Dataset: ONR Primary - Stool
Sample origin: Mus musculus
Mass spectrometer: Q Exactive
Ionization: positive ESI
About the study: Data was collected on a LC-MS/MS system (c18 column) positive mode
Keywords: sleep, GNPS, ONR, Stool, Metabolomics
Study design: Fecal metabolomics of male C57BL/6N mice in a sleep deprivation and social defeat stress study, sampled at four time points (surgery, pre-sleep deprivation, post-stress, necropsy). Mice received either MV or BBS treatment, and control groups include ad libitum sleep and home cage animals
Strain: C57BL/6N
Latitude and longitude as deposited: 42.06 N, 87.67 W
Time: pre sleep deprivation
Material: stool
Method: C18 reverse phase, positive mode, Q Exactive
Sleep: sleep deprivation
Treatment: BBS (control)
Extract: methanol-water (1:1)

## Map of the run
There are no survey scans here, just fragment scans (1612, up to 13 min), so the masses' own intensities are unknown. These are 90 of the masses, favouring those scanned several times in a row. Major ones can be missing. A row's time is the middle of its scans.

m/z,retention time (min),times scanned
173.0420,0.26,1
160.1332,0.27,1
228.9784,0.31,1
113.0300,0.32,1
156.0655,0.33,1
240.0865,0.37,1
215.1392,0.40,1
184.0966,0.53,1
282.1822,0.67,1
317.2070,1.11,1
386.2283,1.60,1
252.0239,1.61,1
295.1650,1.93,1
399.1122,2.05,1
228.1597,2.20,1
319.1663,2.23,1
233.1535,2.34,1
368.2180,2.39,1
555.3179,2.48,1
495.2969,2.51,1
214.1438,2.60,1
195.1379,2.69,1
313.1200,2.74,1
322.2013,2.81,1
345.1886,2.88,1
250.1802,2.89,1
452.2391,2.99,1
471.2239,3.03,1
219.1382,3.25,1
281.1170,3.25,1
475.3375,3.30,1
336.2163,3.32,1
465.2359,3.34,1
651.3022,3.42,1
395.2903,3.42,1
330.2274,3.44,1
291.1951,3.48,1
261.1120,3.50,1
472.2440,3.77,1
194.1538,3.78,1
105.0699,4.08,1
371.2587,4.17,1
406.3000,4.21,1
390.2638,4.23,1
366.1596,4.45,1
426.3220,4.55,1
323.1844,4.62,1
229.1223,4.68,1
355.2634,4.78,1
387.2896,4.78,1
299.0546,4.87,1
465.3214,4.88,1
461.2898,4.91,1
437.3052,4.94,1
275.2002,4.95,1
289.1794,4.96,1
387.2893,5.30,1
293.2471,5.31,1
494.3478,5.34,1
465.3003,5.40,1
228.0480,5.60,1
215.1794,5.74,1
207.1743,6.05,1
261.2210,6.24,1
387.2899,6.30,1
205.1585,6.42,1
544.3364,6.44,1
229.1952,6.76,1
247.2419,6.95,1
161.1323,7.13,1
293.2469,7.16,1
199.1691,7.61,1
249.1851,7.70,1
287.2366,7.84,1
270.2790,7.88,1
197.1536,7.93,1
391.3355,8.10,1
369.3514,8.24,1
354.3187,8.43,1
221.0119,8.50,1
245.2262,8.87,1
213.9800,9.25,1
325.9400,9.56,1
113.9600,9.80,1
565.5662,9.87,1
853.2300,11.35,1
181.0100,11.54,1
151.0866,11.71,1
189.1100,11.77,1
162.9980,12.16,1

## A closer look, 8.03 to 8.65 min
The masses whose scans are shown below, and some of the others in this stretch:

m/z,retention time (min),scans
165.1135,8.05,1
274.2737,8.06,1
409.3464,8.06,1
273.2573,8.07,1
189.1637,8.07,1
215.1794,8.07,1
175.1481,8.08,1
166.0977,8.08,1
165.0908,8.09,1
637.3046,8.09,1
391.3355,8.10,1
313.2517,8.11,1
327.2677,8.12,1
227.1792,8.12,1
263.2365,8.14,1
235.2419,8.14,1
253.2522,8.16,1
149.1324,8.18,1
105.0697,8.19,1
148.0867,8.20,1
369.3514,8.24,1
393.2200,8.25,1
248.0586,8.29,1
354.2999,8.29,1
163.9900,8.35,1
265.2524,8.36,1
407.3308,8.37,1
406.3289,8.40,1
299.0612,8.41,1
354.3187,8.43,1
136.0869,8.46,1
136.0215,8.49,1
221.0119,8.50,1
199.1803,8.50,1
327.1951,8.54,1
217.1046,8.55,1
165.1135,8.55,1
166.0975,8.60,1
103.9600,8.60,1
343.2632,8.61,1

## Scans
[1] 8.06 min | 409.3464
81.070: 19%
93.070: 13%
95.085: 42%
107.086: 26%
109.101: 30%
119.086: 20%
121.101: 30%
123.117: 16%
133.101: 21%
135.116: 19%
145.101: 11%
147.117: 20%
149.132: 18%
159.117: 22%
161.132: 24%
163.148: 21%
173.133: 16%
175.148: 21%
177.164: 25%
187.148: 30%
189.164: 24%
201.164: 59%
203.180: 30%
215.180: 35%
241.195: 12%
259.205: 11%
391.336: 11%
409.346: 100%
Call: The ion is C29H45O+. Confidence 1.00.
Assigned peaks: m/z 81.070 C6H9+; m/z 93.070 C7H9+; m/z 95.085 C7H11+; m/z 107.086 C8H11+; m/z 109.101 C8H13+; m/z 119.086 C9H11+; m/z 121.101 C9H13+; m/z 123.117 C9H15+; m/z 133.101 C10H13+; m/z 135.116 C10H15+; m/z 145.101 C11H13+; m/z 147.117 C11H15+; m/z 149.132 C11H17+; m/z 159.117 C12H15+; m/z 161.132 C12H17+; m/z 163.148 C12H19+; m/z 173.133 C13H17+; m/z 175.148 C13H19+; m/z 177.164 C13H21+; m/z 187.148 C14H19+; m/z 189.164 C14H21+; m/z 201.164 C15H21+; m/z 203.180 C15H23+; m/z 215.180 C16H23+; m/z 241.195 C18H25+; m/z 259.205 C18H27O+; m/z 391.336 C29H43+; m/z 409.346 C29H45O+ precursor

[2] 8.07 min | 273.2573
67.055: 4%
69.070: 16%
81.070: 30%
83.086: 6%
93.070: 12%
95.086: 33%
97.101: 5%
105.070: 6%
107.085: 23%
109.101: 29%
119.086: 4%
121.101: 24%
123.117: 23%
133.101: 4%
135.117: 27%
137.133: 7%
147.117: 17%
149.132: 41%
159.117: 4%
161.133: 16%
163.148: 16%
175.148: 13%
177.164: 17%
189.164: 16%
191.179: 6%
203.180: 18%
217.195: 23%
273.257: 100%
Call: The ion is C20H33+. Confidence 1.00.
Assigned peaks: m/z 67.055 C5H7+; m/z 69.070 C5H9+; m/z 81.070 C6H9+; m/z 83.086 C6H11+; m/z 93.070 C7H9+; m/z 95.086 C7H11+; m/z 97.101 C7H13+; m/z 105.070 C8H9+; m/z 107.085 C8H11+; m/z 109.101 C8H13+; m/z 119.086 C9H11+; m/z 121.101 C9H13+; m/z 123.117 C9H15+; m/z 133.101 C10H13+; m/z 135.117 C10H15+; m/z 137.133 C10H17+; m/z 147.117 C11H15+; m/z 149.132 C11H17+; m/z 159.117 C12H15+; m/z 161.133 C12H17+; m/z 163.148 C12H19+; m/z 175.148 C13H19+; m/z 177.164 C13H21+; m/z 189.164 C14H21+; m/z 191.179 C14H23+; m/z 203.180 C15H23+; m/z 217.195 C16H25+; m/z 273.257 C20H33+ precursor

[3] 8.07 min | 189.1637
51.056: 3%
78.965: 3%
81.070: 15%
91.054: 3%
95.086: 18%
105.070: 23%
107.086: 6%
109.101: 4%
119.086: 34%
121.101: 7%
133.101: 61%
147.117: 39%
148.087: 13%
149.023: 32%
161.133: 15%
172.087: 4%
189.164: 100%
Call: The ion is C14H21+. Confidence 1.00.
Assigned peaks: m/z 81.070 C6H9+; m/z 91.054 C7H7+; m/z 95.086 C7H11+; m/z 105.070 C8H9+; m/z 107.086 C8H11+; m/z 109.101 C8H13+; m/z 119.086 C9H11+; m/z 121.101 C9H13+; m/z 133.101 C10H13+; m/z 147.117 C11H15+; m/z 161.133 C12H17+; m/z 189.164 C14H21+ precursor

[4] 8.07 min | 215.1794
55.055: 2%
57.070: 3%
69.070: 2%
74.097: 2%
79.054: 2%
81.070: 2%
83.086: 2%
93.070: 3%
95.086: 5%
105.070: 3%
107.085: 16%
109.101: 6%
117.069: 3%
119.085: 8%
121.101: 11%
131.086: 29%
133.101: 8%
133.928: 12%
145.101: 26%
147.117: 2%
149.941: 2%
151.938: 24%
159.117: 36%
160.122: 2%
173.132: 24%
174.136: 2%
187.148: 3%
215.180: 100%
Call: The ion is C16H23+. Confidence 1.00.
Assigned peaks: m/z 55.055 C4H7+; m/z 57.070 C4H9+; m/z 69.070 C5H9+; m/z 79.054 C6H7+; m/z 81.070 C6H9+; m/z 83.086 C6H11+; m/z 93.070 C7H9+; m/z 95.086 C7H11+; m/z 105.070 C8H9+; m/z 107.085 C8H11+; m/z 109.101 C8H13+; m/z 117.069 C9H9+; m/z 119.085 C9H11+; m/z 121.101 C9H13+; m/z 131.086 C10H11+; m/z 133.101 C10H13+; m/z 145.101 C11H13+; m/z 147.117 C11H15+; m/z 159.117 C12H15+; m/z 173.132 C13H17+; m/z 187.148 C14H19+; m/z 215.180 C16H23+ precursor

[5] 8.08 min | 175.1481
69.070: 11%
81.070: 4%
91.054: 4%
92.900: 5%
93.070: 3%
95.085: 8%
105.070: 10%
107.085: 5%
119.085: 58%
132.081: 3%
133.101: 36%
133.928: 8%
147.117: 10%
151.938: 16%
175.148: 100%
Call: The ion is C13H19+. Confidence 1.00.
Assigned peaks: m/z 69.070 C5H9+; m/z 81.070 C6H9+; m/z 91.054 C7H7+; m/z 93.070 C7H9+; m/z 95.085 C7H11+; m/z 105.070 C8H9+; m/z 107.085 C8H11+; m/z 119.085 C9H11+; m/z 133.101 C10H13+; m/z 147.117 C11H15+; m/z 175.148 C13H19+ precursor
Candidates for C13H20O [M+H-H2O]+, with the chance of each: 2,5,5-trimethyl-1,3,6,7-tetrahydronaphthalen-2-ol, CC1(O)CC=C2C(=CCCC2(C)C)C1 (0.12); CC1=CC2=CC(O)CC(C)(C)C2CC1 (in silico) (0.03); something else (0.85)

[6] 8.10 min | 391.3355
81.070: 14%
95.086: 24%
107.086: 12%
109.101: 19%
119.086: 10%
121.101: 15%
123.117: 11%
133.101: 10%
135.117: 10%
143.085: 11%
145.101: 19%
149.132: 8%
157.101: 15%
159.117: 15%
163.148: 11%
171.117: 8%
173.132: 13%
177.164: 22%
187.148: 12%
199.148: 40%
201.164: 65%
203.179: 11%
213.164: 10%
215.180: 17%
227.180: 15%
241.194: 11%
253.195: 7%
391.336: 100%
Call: The ion is C29H43+. This ion alone may not settle the call. Confidence 0.96.
Assigned peaks: m/z 81.070 C6H9+; m/z 95.086 C7H11+; m/z 107.086 C8H11+; m/z 109.101 C8H13+; m/z 119.086 C9H11+; m/z 121.101 C9H13+; m/z 123.117 C9H15+; m/z 133.101 C10H13+; m/z 135.117 C10H15+; m/z 143.085 C11H11+; m/z 145.101 C11H13+; m/z 149.132 C11H17+; m/z 157.101 C12H13+; m/z 159.117 C12H15+; m/z 163.148 C12H19+; m/z 171.117 C13H15+; m/z 173.132 C13H17+; m/z 177.164 C13H21+; m/z 187.148 C14H19+; m/z 199.148 C15H19+; m/z 201.164 C15H21+; m/z 203.179 C15H23+; m/z 213.164 C16H21+; m/z 215.180 C16H23+; m/z 227.180 C17H23+; m/z 241.194 C18H25+; m/z 253.195 C19H25+; m/z 391.336 C29H43+ precursor

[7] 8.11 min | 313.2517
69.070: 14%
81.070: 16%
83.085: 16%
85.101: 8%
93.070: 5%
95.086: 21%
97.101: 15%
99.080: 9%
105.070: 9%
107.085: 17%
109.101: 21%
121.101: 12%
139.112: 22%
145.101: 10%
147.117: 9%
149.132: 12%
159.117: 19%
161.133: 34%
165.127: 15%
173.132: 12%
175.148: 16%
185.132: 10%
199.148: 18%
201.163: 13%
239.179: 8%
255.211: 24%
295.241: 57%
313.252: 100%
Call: The ion is C22H33O+. Confidence 0.98.
Assigned peaks: m/z 69.070 C5H9+; m/z 81.070 C6H9+; m/z 83.085 C6H11+; m/z 85.101 C6H13+; m/z 93.070 C7H9+; m/z 95.086 C7H11+; m/z 97.101 C7H13+; m/z 99.080 C6H11O+; m/z 105.070 C8H9+; m/z 107.085 C8H11+; m/z 109.101 C8H13+; m/z 121.101 C9H13+; m/z 139.112 C9H15O+; m/z 145.101 C11H13+; m/z 147.117 C11H15+; m/z 149.132 C11H17+; m/z 159.117 C12H15+; m/z 161.133 C12H17+; m/z 165.127 C11H17O+; m/z 173.132 C13H17+; m/z 175.148 C13H19+; m/z 185.132 C14H17+; m/z 199.148 C15H19+; m/z 201.163 C15H21+; m/z 239.179 C18H23+; m/z 255.211 C19H27+; m/z 295.241 C22H31+; m/z 313.252 C22H33O+ precursor
Candidates, with the chance of each: CC(C=O)C1CCC2C3=CC=C4CCCCC4(C)C3CCC21C as [M+H]+ (0.11); CC(C=O)C1CCC2C3CC=C4CC(O)CCC4(C)C3CCC12C as [M+H-H2O]+ (0.08); CC(=O)C1CCC2C3=CC=C4CC(C)CCC4(C)C3CCC12C as [M+H]+ (0.04); CC(=O)C1C(C)CC2C3CCC4CC=CCC4(C)C3=CCC21C as [M+H]+ (0.04); something else (0.73)

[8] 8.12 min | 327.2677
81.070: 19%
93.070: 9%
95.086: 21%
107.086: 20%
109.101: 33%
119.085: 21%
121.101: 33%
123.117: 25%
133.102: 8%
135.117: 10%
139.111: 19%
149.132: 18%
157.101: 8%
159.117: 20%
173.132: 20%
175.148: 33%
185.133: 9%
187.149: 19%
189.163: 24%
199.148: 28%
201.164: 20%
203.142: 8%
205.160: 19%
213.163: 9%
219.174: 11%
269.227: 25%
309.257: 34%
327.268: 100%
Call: The ion is C23H35O+. Confidence 0.99.
Assigned peaks: m/z 81.070 C6H9+; m/z 93.070 C7H9+; m/z 95.086 C7H11+; m/z 107.086 C8H11+; m/z 109.101 C8H13+; m/z 119.085 C9H11+; m/z 121.101 C9H13+; m/z 123.117 C9H15+; m/z 133.102 C10H13+; m/z 135.117 C10H15+; m/z 149.132 C11H17+; m/z 157.101 C12H13+; m/z 159.117 C12H15+; m/z 173.132 C13H17+; m/z 175.148 C13H19+; m/z 185.133 C14H17+; m/z 187.149 C14H19+; m/z 189.163 C14H21+; m/z 199.148 C15H19+; m/z 201.164 C15H21+; m/z 203.142 C14H19O+; m/z 213.163 C16H21+; m/z 219.174 C15H23O+; m/z 269.227 C20H29+; m/z 309.257 C23H33+; m/z 327.268 C23H35O+ precursor

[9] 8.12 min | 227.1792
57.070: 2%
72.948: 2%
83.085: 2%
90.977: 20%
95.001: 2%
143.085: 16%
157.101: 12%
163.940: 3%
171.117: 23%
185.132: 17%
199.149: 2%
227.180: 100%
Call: The ion is C17H23+. Confidence 1.00.
Assigned peaks: m/z 57.070 C4H9+; m/z 83.085 C6H11+; m/z 143.085 C11H11+; m/z 157.101 C12H13+; m/z 171.117 C13H15+; m/z 185.132 C14H17+; m/z 199.149 C15H19+; m/z 227.180 C17H23+ precursor

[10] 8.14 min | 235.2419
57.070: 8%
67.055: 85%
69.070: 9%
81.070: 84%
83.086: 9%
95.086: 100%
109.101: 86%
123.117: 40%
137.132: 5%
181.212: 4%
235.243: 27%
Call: The ion is C17H31+. Confidence 1.00.
Assigned peaks: m/z 57.070 C4H9+; m/z 67.055 C5H7+; m/z 69.070 C5H9+; m/z 81.070 C6H9+; m/z 83.086 C6H11+; m/z 95.086 C7H11+; m/z 109.101 C8H13+; m/z 123.117 C9H15+; m/z 137.132 C10H17+; m/z 235.243 C17H31+ precursor
Candidates, with the chance of each: heptadeca-8,10-dien-7-ol, CCCCCCC=CC=CC(O)CCCCCC as [M+H-H2O]+ (0.07); heptadeca-9,11-dien-8-ol, CCCCCC=CC=CC(O)CCCCCCC as [M+H-H2O]+ (0.07); heptadeca-7,9-dien-6-ol, CCCCCCCC=CC=CC(O)CCCCC as [M+H-H2O]+ (0.07); 3Z,6Z,9Z-Heptadecatriene, CCC=CCC=CCC=CCCCCCCC as [M+H]+ (0.07); something else (0.72)

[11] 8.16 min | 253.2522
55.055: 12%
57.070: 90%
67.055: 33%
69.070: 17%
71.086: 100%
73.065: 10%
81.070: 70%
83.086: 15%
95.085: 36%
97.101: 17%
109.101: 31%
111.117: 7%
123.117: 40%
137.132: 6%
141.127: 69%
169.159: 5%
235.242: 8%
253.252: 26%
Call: The ion is C17H33O+. Confidence 1.00. Class: Fatty Acyls.
Assigned peaks: m/z 55.055 C4H7+; m/z 57.070 C4H9+; m/z 67.055 C5H7+; m/z 69.070 C5H9+; m/z 71.086 C5H11+; m/z 73.065 C4H9O+; m/z 81.070 C6H9+; m/z 83.086 C6H11+; m/z 95.085 C7H11+; m/z 97.101 C7H13+; m/z 109.101 C8H13+; m/z 111.117 C8H15+; m/z 123.117 C9H15+; m/z 137.132 C10H17+; m/z 141.127 C9H17O+; m/z 169.159 C11H21O+; m/z 235.242 C17H31+; m/z 253.252 C17H33O+ precursor

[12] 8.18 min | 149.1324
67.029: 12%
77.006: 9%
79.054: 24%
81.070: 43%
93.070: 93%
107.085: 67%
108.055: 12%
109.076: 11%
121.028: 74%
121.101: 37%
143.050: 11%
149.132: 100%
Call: The ion is C11H17+. Confidence 1.00.
Assigned peaks: m/z 79.054 C6H7+; m/z 81.070 C6H9+; m/z 93.070 C7H9+; m/z 107.085 C8H11+; m/z 121.101 C9H13+; m/z 149.132 C11H17+ precursor

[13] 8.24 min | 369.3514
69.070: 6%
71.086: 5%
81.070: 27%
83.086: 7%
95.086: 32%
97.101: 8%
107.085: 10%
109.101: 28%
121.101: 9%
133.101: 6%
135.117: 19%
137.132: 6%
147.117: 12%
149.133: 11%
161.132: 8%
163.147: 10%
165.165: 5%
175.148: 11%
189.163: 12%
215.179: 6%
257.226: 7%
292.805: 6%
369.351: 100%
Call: The ion is C27H45+. Confidence 1.00. Class: Steroids and steroid derivatives.
Assigned peaks: m/z 69.070 C5H9+; m/z 71.086 C5H11+; m/z 81.070 C6H9+; m/z 83.086 C6H11+; m/z 95.086 C7H11+; m/z 97.101 C7H13+; m/z 107.085 C8H11+; m/z 109.101 C8H13+; m/z 121.101 C9H13+; m/z 133.101 C10H13+; m/z 135.117 C10H15+; m/z 137.132 C10H17+; m/z 147.117 C11H15+; m/z 149.133 C11H17+; m/z 161.132 C12H17+; m/z 163.147 C12H19+; m/z 165.165 C12H21+; m/z 175.148 C13H19+; m/z 189.163 C14H21+; m/z 215.179 C16H23+; m/z 257.226 C19H29+; m/z 369.351 C27H45+ precursor

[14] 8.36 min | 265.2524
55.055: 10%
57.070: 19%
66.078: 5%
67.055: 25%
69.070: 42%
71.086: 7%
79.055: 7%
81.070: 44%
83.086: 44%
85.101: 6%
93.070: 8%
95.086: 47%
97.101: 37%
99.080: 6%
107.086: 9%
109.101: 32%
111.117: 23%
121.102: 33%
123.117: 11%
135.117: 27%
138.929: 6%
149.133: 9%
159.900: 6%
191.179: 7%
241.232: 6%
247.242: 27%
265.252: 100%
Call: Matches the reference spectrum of FA 18:1: C18H34O2, ion [M+H-H2O]+.
Assigned peaks: m/z 55.055 C4H7+; m/z 57.070 C4H9+; m/z 67.055 C5H7+; m/z 69.070 C5H9+; m/z 71.086 C5H11+; m/z 79.055 C6H7+; m/z 81.070 C6H9+; m/z 83.086 C6H11+; m/z 85.101 C6H13+; m/z 93.070 C7H9+; m/z 95.086 C7H11+; m/z 97.101 C7H13+; m/z 99.080 C6H11O+; m/z 107.086 C8H11+; m/z 109.101 C8H13+; m/z 111.117 C8H15+; m/z 121.102 C9H13+; m/z 123.117 C9H15+; m/z 135.117 C10H15+; m/z 149.133 C11H17+; m/z 191.179 C14H23+; m/z 247.242 C18H31+; m/z 265.252 C18H33O+ precursor

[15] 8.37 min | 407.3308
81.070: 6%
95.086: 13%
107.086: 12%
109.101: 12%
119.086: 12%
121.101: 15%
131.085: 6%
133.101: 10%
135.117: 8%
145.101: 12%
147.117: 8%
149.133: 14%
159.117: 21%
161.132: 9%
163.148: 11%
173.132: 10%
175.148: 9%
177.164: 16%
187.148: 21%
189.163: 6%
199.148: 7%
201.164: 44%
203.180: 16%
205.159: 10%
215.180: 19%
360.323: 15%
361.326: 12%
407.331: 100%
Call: The ion is C29H43O+. Confidence 0.97.
Assigned peaks: m/z 81.070 C6H9+; m/z 95.086 C7H11+; m/z 107.086 C8H11+; m/z 109.101 C8H13+; m/z 119.086 C9H11+; m/z 121.101 C9H13+; m/z 131.085 C10H11+; m/z 133.101 C10H13+; m/z 135.117 C10H15+; m/z 145.101 C11H13+; m/z 147.117 C11H15+; m/z 149.133 C11H17+; m/z 159.117 C12H15+; m/z 161.132 C12H17+; m/z 163.148 C12H19+; m/z 173.132 C13H17+; m/z 175.148 C13H19+; m/z 177.164 C13H21+; m/z 187.148 C14H19+; m/z 189.163 C14H21+; m/z 199.148 C15H19+; m/z 201.164 C15H21+; m/z 203.180 C15H23+; m/z 205.159 C14H21O+; m/z 215.180 C16H23+; m/z 407.331 C29H43O+ precursor

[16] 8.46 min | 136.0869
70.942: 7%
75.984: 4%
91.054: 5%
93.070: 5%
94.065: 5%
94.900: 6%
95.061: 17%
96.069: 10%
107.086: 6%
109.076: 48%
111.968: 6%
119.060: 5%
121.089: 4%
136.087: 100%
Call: The ion is C7H10N3+. Confidence 1.00.
Assigned peaks: m/z 94.065 C6H8N+; m/z 95.061 C5H7N2+; m/z 109.076 C6H9N2+; m/z 119.060 C7H7N2+; m/z 136.087 C7H10N3+ precursor

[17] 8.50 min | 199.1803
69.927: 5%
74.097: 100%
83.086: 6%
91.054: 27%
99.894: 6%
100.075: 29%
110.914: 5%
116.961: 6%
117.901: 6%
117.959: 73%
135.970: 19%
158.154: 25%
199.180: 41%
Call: Likely formula C11H22N2O ([M+H]+, ion C11H23N2O+). Confidence 0.95. Class: Organic carbonic acids and derivatives.
Assigned peaks: m/z 74.097 C4H12N+; m/z 83.086 C6H11+; m/z 91.054 C7H7+; m/z 100.075 C5H10NO+; m/z 158.154 C9H20NO+; m/z 199.180 C11H23N2O+ precursor
Candidates for C11H22N2O [M+H]+, with the chance of each: 3-cyclohexyl-1,1-diethylurea, CCN(CC)C(=O)NC1CCCCC1 (0.38); something else (0.62)

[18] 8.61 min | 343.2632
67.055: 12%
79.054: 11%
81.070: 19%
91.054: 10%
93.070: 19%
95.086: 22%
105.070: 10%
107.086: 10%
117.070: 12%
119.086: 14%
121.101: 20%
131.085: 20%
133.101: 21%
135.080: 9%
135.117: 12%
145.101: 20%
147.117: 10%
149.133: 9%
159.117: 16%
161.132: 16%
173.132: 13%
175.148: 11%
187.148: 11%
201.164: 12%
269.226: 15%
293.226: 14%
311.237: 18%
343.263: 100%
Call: The ion is C23H35O2+. Confidence 1.00.
Assigned peaks: m/z 67.055 C5H7+; m/z 79.054 C6H7+; m/z 81.070 C6H9+; m/z 91.054 C7H7+; m/z 93.070 C7H9+; m/z 95.086 C7H11+; m/z 105.070 C8H9+; m/z 107.086 C8H11+; m/z 117.070 C9H9+; m/z 119.086 C9H11+; m/z 121.101 C9H13+; m/z 131.085 C10H11+; m/z 133.101 C10H13+; m/z 135.080 C9H11O+; m/z 135.117 C10H15+; m/z 145.101 C11H13+; m/z 147.117 C11H15+; m/z 149.133 C11H17+; m/z 159.117 C12H15+; m/z 161.132 C12H17+; m/z 173.132 C13H17+; m/z 175.148 C13H19+; m/z 187.148 C14H19+; m/z 201.164 C15H21+; m/z 269.226 C20H29+; m/z 293.226 C22H29+; m/z 311.237 C22H31O+; m/z 343.263 C23H35O2+ precursor

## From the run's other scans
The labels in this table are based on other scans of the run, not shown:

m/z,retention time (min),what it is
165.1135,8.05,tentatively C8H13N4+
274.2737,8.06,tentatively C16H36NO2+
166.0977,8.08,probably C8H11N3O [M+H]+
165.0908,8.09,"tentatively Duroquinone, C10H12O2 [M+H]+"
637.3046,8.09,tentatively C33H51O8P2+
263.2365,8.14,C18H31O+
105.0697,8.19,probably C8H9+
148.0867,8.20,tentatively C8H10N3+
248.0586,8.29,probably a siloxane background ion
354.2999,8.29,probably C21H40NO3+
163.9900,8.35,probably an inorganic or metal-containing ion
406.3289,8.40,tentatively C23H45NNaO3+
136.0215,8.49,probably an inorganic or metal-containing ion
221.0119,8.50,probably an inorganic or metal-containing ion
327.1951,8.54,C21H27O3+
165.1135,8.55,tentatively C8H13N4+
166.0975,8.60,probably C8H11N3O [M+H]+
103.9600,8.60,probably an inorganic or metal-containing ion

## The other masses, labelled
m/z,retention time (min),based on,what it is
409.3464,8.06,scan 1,C29H45O+
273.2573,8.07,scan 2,C20H33+
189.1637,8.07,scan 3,C14H21+
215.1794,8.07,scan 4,C16H23+
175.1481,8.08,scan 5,C13H19+
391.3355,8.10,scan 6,probably C29H43+
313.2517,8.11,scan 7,C22H33O+
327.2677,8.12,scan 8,C23H35O+
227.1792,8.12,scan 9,C17H23+
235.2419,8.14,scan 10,C17H31+
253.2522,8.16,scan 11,C17H33O+
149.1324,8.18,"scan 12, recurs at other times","C11H17+ (perhaps background, or a peak's tail)"
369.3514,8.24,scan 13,C27H45+
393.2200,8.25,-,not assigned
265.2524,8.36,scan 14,"putatively FA 18:1, C18H34O2 [M+H-H2O]+"
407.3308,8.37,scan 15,C29H43O+
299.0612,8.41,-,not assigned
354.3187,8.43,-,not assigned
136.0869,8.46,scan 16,C7H10N3+
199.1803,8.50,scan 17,probably C11H22N2O [M+H]+
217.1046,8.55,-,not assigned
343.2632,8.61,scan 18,C23H35O2+